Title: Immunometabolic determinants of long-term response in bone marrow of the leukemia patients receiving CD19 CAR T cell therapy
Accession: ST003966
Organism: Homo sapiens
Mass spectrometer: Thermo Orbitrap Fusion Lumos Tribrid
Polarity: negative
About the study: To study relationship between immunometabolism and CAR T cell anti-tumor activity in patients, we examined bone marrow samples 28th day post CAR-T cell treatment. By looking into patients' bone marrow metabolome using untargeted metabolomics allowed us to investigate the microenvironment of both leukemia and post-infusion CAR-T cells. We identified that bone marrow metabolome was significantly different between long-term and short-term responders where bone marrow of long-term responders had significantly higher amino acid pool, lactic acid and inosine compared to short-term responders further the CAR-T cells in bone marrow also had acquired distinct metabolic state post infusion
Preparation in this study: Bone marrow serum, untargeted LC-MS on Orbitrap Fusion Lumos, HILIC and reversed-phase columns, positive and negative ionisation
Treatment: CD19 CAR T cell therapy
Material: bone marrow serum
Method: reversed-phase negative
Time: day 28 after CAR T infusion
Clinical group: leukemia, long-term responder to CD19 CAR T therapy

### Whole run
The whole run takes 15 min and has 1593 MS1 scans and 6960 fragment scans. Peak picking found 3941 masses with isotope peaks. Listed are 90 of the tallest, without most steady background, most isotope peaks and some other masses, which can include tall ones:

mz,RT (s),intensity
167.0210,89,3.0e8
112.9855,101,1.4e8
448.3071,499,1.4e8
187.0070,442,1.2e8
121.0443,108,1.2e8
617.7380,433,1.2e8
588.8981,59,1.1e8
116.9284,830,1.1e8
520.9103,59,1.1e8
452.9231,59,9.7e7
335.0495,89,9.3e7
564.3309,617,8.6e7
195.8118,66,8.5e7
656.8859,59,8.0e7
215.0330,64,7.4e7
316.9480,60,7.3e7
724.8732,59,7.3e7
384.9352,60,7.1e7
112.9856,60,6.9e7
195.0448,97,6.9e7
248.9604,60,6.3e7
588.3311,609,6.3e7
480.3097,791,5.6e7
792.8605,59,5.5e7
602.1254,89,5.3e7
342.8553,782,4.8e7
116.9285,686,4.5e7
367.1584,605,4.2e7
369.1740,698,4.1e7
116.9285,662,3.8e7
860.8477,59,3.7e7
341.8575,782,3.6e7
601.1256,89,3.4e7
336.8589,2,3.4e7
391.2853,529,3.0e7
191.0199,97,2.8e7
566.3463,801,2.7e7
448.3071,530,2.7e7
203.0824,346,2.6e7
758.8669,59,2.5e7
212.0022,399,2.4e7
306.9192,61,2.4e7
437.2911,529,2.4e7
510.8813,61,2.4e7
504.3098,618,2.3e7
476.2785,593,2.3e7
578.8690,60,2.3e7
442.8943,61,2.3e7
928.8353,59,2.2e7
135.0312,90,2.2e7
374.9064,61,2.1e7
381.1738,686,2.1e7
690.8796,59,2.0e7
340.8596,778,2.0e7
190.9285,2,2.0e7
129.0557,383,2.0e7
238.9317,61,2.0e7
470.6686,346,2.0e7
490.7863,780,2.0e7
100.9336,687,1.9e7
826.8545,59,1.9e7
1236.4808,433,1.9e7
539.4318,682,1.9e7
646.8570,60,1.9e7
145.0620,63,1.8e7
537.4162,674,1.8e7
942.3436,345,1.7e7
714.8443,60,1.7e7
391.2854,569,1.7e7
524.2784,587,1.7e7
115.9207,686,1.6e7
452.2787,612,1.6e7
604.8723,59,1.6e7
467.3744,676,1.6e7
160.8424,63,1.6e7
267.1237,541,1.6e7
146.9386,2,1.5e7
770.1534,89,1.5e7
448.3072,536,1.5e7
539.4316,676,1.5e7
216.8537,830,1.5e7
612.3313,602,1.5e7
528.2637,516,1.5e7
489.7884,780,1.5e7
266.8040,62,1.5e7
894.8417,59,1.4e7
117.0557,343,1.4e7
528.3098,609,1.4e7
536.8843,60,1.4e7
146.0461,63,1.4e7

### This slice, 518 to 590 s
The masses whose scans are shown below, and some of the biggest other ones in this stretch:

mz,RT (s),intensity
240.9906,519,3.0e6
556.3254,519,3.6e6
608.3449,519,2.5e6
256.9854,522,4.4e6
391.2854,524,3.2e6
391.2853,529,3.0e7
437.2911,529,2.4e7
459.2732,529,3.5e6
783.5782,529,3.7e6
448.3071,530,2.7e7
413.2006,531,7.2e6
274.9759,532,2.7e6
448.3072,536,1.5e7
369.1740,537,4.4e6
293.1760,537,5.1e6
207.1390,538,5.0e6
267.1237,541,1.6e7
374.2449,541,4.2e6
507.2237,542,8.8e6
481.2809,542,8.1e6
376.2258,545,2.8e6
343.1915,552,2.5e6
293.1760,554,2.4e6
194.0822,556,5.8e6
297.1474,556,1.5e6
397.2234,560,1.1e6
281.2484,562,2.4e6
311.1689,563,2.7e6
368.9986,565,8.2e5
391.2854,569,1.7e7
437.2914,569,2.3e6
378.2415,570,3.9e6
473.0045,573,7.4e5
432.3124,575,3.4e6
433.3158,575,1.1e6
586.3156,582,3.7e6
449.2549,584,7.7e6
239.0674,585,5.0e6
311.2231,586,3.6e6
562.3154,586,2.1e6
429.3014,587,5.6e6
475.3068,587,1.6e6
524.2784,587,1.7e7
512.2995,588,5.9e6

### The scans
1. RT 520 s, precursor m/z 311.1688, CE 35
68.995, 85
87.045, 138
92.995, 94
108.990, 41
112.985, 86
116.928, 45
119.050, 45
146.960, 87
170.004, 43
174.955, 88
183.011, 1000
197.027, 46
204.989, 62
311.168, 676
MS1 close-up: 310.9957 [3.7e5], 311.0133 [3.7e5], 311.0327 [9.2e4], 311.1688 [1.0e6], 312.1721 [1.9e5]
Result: C17H27O3S-; most likely C17H28O3S as [M-H]-. No structure assigned. A better scan would help confirm this.
Ranked candidates for C17H28O3S [M-H]-:
4-undecylbenzenesulfonic acid, CCCCCCCCCCCc1ccc(S(=O)(=O)O)cc1 0.13
not listed 0.87
Peak formulas, by exact mass:
87.045 C4H7O2-
119.050 C8H7O-
183.011 C8H7O3S-
197.027 C9H9O3S-
311.168 C17H27O3S- (precursor)

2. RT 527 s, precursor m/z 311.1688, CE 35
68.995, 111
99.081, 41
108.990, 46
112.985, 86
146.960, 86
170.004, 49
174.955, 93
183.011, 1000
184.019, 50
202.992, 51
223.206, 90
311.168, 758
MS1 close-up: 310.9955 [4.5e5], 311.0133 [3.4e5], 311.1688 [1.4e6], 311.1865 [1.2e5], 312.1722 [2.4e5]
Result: C17H27O3S-; most likely C17H28O3S as [M-H]-. No structure assigned. Likely class: Benzene and substituted derivatives.
Ranked candidates for C17H28O3S [M-H]-:
4-undecylbenzenesulfonic acid, CCCCCCCCCCCc1ccc(S(=O)(=O)O)cc1 0.21
not listed 0.79
Peak formulas, by exact mass:
99.081 C6H11O-
183.011 C8H7O3S-
223.206 C15H27O- (loss of C2O2S)
311.168 C17H27O3S- (precursor)

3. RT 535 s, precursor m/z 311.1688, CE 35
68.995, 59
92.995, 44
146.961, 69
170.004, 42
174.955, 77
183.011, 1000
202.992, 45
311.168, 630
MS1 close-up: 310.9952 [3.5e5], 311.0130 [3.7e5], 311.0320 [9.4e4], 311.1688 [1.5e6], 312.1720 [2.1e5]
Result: C17H27O3S-; most likely C17H28O3S as [M-H]-. No structure assigned. Likely class: Benzene and substituted derivatives.
Ranked candidates for C17H28O3S [M-H]-:
4-undecan-3-ylbenzenesulfonic acid, CCCCCCCCC(CC)c1ccc(S(=O)(=O)O)cc1 0.12
4-undecan-6-ylbenzenesulfonic acid, CCCCCC(CCCCC)c1ccc(S(=O)(=O)O)cc1 0.11
4-undecan-2-ylbenzenesulfonic acid, CCCCCCCCCC(C)c1ccc(S(=O)(=O)O)cc1 0.06
C11-LAS, CCCCCCC(CCCC)c1ccc(S(=O)(=O)O)cc1 0.05
not listed 0.66
Peak formulas, by exact mass:
183.011 C8H7O3S-
311.168 C17H27O3S- (precursor)

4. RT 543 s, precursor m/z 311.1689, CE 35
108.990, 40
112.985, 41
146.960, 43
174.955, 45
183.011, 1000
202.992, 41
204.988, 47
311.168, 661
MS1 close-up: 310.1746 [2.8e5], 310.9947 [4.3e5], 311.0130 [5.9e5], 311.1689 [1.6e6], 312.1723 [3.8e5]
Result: C17H27O3S-; most likely C17H28O3S as [M-H]-. No structure assigned. A better scan would help confirm this.
Ranked candidates for C17H28O3S [M-H]-:
4-undecylbenzenesulfonic acid, CCCCCCCCCCCc1ccc(S(=O)(=O)O)cc1 0.15
4-undecan-3-ylbenzenesulfonic acid, CCCCCCCCC(CC)c1ccc(S(=O)(=O)O)cc1 0.03
not listed 0.82
Peak formulas, by exact mass:
183.011 C8H7O3S-
311.168 C17H27O3S- (precursor)

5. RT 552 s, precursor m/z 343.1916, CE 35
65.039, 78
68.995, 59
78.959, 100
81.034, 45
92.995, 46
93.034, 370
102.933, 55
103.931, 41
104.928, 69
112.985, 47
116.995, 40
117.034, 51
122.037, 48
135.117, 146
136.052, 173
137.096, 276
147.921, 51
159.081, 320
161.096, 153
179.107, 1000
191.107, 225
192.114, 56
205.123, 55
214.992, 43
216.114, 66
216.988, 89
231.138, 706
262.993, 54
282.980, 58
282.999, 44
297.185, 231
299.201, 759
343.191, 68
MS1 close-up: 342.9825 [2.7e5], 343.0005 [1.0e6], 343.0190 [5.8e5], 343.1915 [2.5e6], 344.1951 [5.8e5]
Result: Composition C21H27O4-; not identified further.
Peak formulas, by exact mass:
65.039 C5H5-
81.034 C5H5O-
93.034 C6H5O-
117.034 C8H5O-
135.117 C10H15-
136.052 C8H8O2-•
137.096 C9H13O-
159.081 C11H11O-
161.096 C11H13O-
179.107 C11H15O2-
191.107 C12H15O2-
205.123 C13H17O2-
231.138 C15H19O2-
297.185 C20H25O2- (loss of CH2O2)
299.201 C20H27O2- (loss of CO2)
343.191 C21H27O4- (precursor)

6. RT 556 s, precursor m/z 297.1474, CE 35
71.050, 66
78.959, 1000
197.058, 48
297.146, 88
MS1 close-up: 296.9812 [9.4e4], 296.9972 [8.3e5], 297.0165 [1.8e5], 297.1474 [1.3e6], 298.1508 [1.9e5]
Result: Likely Bis(2-butoxyethyl) hydrogen phosphate, CCCCOCCOP(=O)(O)OCCOCCCC or a close isomer (C12H27O6P, [M-H]-). Likely class: Organic phosphoric acids and derivatives.
Ranked candidates for C12H27O6P [M-H]-:
Bis(2-butoxyethyl) hydrogen phosphate, CCCCOCCOP(=O)(O)OCCOCCCC 0.43
bis[2-[(2-methylpropan-2-yl)oxy]ethyl] hydrogen phosphate, CC(C)(C)OCCOP(=O)(O)OCCOC(C)(C)C 0.06
bis(2-butan-2-yloxyethyl) hydrogen phosphate, CCC(C)OCCOP(=O)(O)OCCOC(C)CC 0.04
not listed 0.47
Peak formulas, by exact mass:
71.050 C4H7O-
78.959 O3P-
197.058 C6H14O5P-
297.146 C12H26O6P- (precursor)

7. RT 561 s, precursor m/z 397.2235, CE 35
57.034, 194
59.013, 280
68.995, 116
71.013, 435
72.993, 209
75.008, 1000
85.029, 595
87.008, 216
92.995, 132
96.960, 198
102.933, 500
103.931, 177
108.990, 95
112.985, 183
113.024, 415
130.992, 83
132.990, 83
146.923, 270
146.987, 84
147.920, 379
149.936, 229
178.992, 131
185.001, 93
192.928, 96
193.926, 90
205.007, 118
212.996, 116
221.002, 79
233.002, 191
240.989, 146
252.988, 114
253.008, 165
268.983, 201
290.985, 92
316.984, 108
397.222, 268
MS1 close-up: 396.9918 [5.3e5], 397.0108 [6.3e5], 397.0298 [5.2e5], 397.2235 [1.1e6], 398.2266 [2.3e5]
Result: C21H33O7-; most likely C21H34O7 as [M-H]-. No structure assigned. The spectrum may be mixed.

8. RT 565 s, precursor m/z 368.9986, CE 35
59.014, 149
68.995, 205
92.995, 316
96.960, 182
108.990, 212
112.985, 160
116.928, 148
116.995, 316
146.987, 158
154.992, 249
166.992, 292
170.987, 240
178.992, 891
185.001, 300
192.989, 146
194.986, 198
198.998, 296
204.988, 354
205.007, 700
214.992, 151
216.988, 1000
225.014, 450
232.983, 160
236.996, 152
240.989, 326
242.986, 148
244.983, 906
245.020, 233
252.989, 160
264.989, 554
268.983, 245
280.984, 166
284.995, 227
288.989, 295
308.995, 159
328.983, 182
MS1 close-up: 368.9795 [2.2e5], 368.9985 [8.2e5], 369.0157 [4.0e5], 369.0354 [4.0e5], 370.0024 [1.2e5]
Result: Not annotated. The spectrum may be mixed.

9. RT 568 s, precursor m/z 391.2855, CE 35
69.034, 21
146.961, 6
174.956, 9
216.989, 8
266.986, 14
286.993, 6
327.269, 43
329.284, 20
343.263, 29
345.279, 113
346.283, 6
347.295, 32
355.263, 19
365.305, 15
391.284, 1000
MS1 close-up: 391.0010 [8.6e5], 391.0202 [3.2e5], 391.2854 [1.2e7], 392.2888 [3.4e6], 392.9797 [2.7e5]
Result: Neutral formula C24H40O4 ([M-H]-); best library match Deoxycholic acid, SMILES CC(CCC(=O)O)C1CCC2C3CCC4CC(O)CCC4(C)C3CC(O)C12C. The spectrum does not separate it from ChenoDeoxyCholic acid (CC(CCC(=O)O)C1CCC2C3C(O)CC4CC(O)CCC4(C)C3CCC12C). Class: Lipids and lipid-like molecules / Steroids and steroid derivatives.
Peak formulas, by exact mass:
69.034 C4H5O-
329.284 C23H37O- (loss of CH2O3)
345.279 C23H37O2- (loss of CH2O2)
347.295 C23H39O2- (loss of CO2)
391.284 C24H39O4- (precursor)

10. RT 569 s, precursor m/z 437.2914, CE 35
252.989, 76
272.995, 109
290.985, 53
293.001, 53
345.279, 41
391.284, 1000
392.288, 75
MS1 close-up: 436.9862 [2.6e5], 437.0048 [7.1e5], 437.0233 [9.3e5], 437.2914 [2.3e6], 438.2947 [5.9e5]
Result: Comes out with scan 9, and together they fit one molecule, C24H40O4, as [M-H]- there and [M+HCOO]- here. That would make the ion C25H41O6-.
Peak formulas, by exact mass:
345.279 C23H37O2- (loss of C2H4O4)
391.284 C24H39O4- (loss of CH2O2)

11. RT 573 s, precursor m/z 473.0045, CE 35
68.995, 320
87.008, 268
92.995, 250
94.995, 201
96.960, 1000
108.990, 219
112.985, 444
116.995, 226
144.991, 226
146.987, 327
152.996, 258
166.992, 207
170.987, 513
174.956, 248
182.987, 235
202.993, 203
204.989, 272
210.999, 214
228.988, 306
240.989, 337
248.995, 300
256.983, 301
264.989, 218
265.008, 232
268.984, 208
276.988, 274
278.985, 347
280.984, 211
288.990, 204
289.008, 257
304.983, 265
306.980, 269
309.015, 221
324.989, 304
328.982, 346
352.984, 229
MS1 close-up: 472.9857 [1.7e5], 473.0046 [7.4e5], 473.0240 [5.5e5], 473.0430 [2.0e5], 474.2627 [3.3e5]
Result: Unknown. The spectrum may be mixed.

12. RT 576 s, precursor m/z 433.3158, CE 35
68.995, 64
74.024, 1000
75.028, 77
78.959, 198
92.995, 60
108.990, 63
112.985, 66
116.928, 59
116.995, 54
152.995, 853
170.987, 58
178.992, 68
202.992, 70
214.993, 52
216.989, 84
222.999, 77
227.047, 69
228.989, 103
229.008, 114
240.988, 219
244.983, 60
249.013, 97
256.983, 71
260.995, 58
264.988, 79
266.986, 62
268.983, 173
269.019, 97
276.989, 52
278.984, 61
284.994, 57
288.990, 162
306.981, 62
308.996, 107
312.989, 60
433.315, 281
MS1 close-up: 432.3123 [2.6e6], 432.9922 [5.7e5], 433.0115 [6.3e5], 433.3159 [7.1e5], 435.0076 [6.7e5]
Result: Tentative composition C26H42NO4-. The selected precursor is its M+1 isotope peak. The spectrum may be mixed.

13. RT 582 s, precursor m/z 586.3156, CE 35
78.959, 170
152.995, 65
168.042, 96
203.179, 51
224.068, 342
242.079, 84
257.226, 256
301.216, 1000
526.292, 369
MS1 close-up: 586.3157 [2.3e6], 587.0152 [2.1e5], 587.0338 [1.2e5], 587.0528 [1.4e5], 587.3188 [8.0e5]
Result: LPC 20:5, C28H48NO7P, [M+HCOO]-; lysophosphatidylcholine by its class-specific fragments.
Peak formulas, by exact mass:
78.959 O3P-
152.995 C3H6O5P-
168.042 C4H11NO4P-
203.179 C15H23-
224.068 C7H15NO5P-
242.079 C7H17NO6P-
257.226 C19H29-
301.216 C20H29O2-
526.292 C27H45NO7P- (loss of C2H4O2)

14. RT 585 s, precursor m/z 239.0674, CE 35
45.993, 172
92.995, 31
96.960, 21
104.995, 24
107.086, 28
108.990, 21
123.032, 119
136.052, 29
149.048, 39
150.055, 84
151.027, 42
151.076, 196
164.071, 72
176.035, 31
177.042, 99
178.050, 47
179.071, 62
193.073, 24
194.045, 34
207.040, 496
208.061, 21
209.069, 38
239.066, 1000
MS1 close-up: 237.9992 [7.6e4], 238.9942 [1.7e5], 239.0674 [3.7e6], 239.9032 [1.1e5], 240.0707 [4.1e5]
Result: Composition C10H11N2O5-; not identified further. Likely class: Phenols.
Peak formulas, by exact mass:
107.086 C8H11-
123.032 C6H5NO2-•
150.055 C8H8NO2- (loss of C2H3NO3)
151.076 C9H11O2- (loss of CN2O3)
164.071 C9H10NO2- (loss of CHNO3)
176.035 C9H6NO3- (loss of CH5NO2)
177.042 C9H7NO3-•
178.050 C9H8NO3- (loss of CH3NO2)
194.045 C9H8NO4- (loss of CH3NO)
207.040 C9H7N2O4- (loss of CH4O)
239.066 C10H11N2O5- (precursor)

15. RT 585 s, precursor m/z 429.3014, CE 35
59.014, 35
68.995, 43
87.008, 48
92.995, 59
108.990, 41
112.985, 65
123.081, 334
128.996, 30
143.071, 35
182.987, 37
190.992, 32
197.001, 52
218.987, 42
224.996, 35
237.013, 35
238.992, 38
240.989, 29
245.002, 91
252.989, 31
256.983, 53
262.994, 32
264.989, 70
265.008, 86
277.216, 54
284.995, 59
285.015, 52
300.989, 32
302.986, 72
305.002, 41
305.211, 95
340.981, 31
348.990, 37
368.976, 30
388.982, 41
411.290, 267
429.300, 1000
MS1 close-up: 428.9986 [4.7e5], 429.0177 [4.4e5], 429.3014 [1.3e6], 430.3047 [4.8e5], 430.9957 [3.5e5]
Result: Likely CC(CCCC(C)C1CCC2C3C(O)CC4=CC(=O)CCC4(C)C3CCC12C)C(=O)O or a close isomer (C27H42O4, [M-H]-). The spectrum may be mixed.

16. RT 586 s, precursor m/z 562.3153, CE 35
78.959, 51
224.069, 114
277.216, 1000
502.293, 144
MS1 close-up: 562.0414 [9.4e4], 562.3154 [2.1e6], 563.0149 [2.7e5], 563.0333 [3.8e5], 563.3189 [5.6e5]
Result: lysophosphatidylcholine; LPC 18:3; C26H48NO7P; [M+HCOO]-. Double-bond position and branching are not determined.
Peak formulas, by exact mass:
78.959 O3P-
224.069 C7H15NO5P-
277.216 C18H29O2-

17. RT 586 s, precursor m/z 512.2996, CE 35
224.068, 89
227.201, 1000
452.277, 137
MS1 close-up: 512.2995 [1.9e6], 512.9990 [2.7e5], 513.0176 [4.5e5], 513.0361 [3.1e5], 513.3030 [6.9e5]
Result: Fragments are those of a lysophosphatidylcholine. Mass fits LPC 14:0, C22H46NO7P, as [M+HCOO]-.
Peak formulas, by exact mass:
224.068 C7H15NO5P-
227.201 C14H27O2-

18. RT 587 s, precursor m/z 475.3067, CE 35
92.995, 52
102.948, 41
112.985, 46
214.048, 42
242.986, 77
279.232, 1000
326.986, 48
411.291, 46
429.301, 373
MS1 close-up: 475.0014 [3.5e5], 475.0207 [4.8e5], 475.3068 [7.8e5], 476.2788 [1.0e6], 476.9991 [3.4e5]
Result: Elutes with scan 15, and the two masses fit one molecule, C27H42O4, as [M-H]- there and [M+HCOO]- here. The ion is then C28H43O6-.
Peak formulas, by exact mass:
279.232 C18H31O2-

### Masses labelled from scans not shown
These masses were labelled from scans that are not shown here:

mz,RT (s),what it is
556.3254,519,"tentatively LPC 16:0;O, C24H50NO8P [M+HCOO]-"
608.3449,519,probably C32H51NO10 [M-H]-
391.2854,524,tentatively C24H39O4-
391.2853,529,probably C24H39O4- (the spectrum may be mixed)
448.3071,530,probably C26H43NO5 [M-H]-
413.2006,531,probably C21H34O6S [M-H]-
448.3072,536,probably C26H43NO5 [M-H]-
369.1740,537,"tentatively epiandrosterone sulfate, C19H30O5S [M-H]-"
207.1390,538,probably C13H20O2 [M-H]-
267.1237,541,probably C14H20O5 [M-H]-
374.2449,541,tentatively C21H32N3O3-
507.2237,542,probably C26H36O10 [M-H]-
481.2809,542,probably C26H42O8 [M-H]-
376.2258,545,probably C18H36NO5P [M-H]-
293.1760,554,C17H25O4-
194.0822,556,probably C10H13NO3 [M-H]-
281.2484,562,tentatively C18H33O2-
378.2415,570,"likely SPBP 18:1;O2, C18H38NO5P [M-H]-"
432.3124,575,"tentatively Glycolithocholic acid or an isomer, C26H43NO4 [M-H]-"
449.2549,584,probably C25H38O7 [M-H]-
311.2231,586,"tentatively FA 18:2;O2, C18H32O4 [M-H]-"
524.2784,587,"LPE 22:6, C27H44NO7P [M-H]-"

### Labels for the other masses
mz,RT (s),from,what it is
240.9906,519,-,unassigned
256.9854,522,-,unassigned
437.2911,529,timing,probably [M+HCOO]- of the molecule that gives 391.2853 (C24H40O4)
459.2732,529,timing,probably [M-H+HCOONa]- of the molecule that gives 391.2853 (C24H40O4)
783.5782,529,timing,probably [2M-H]- of the molecule that gives 391.2853 (C24H40O4)
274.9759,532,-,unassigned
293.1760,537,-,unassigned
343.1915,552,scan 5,C21H27O4-
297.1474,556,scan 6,"likely Bis(2-butoxyethyl) hydrogen phosphate or an isomer, C12H27O6P [M-H]-, usually a lab contaminant"
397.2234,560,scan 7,probably C21H34O7 [M-H]- (the spectrum may be mixed)
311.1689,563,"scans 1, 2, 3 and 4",probably C17H28O3S [M-H]-
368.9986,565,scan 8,unassigned
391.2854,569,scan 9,"putatively Deoxycholic acid or an isomer, C24H40O4 [M-H]-"
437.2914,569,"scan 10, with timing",probably [M+HCOO]- of the molecule that gives 391.2854 (putatively Deoxycholic acid or an isomer)
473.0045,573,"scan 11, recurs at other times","unassigned (perhaps background, or a peak's tail)"
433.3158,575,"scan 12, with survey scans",probably an isotope peak of 432.3124
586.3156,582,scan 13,"LPC 20:5, C28H48NO7P [M+HCOO]-"
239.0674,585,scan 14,C10H11N2O5-
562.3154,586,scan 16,"LPC 18:3, C26H48NO7P [M+HCOO]-"
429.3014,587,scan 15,"likely CC(CCCC(C)C1CCC2C3C(O)CC4=CC(=O)CCC4(C)C3CCC12C)C(=O)O or an isomer, C27H42O4 [M-H]- (the spectrum may be mixed)"
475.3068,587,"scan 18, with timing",probably [M+HCOO]- of the molecule that gives 429.3014 (C27H42O4)
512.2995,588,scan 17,"LPC 14:0, C22H46NO7P [M+HCOO]-"

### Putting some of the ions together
- At 529 s, 4 masses probably come from one molecule, C24H40O4: 391.2853 [M-H]-, 437.2911 [M+HCOO]-, 459.2732 [M-H+HCOONa]- and 783.5782 [2M-H]-.
- At 569 s, 2 masses probably come from one molecule, putatively Deoxycholic acid or an isomer (C24H40O4): 391.2854 [M-H]- and 437.2914 [M+HCOO]-.
- At 587 s, 2 masses probably come from one molecule, likely CC(CCCC(C)C1CCC2C3C(O)CC4=CC(=O)CCC4(C)C3CCC12C)C(=O)O or an isomer (C27H42O4): 429.3014 [M-H]- and 475.3068 [M+HCOO]-.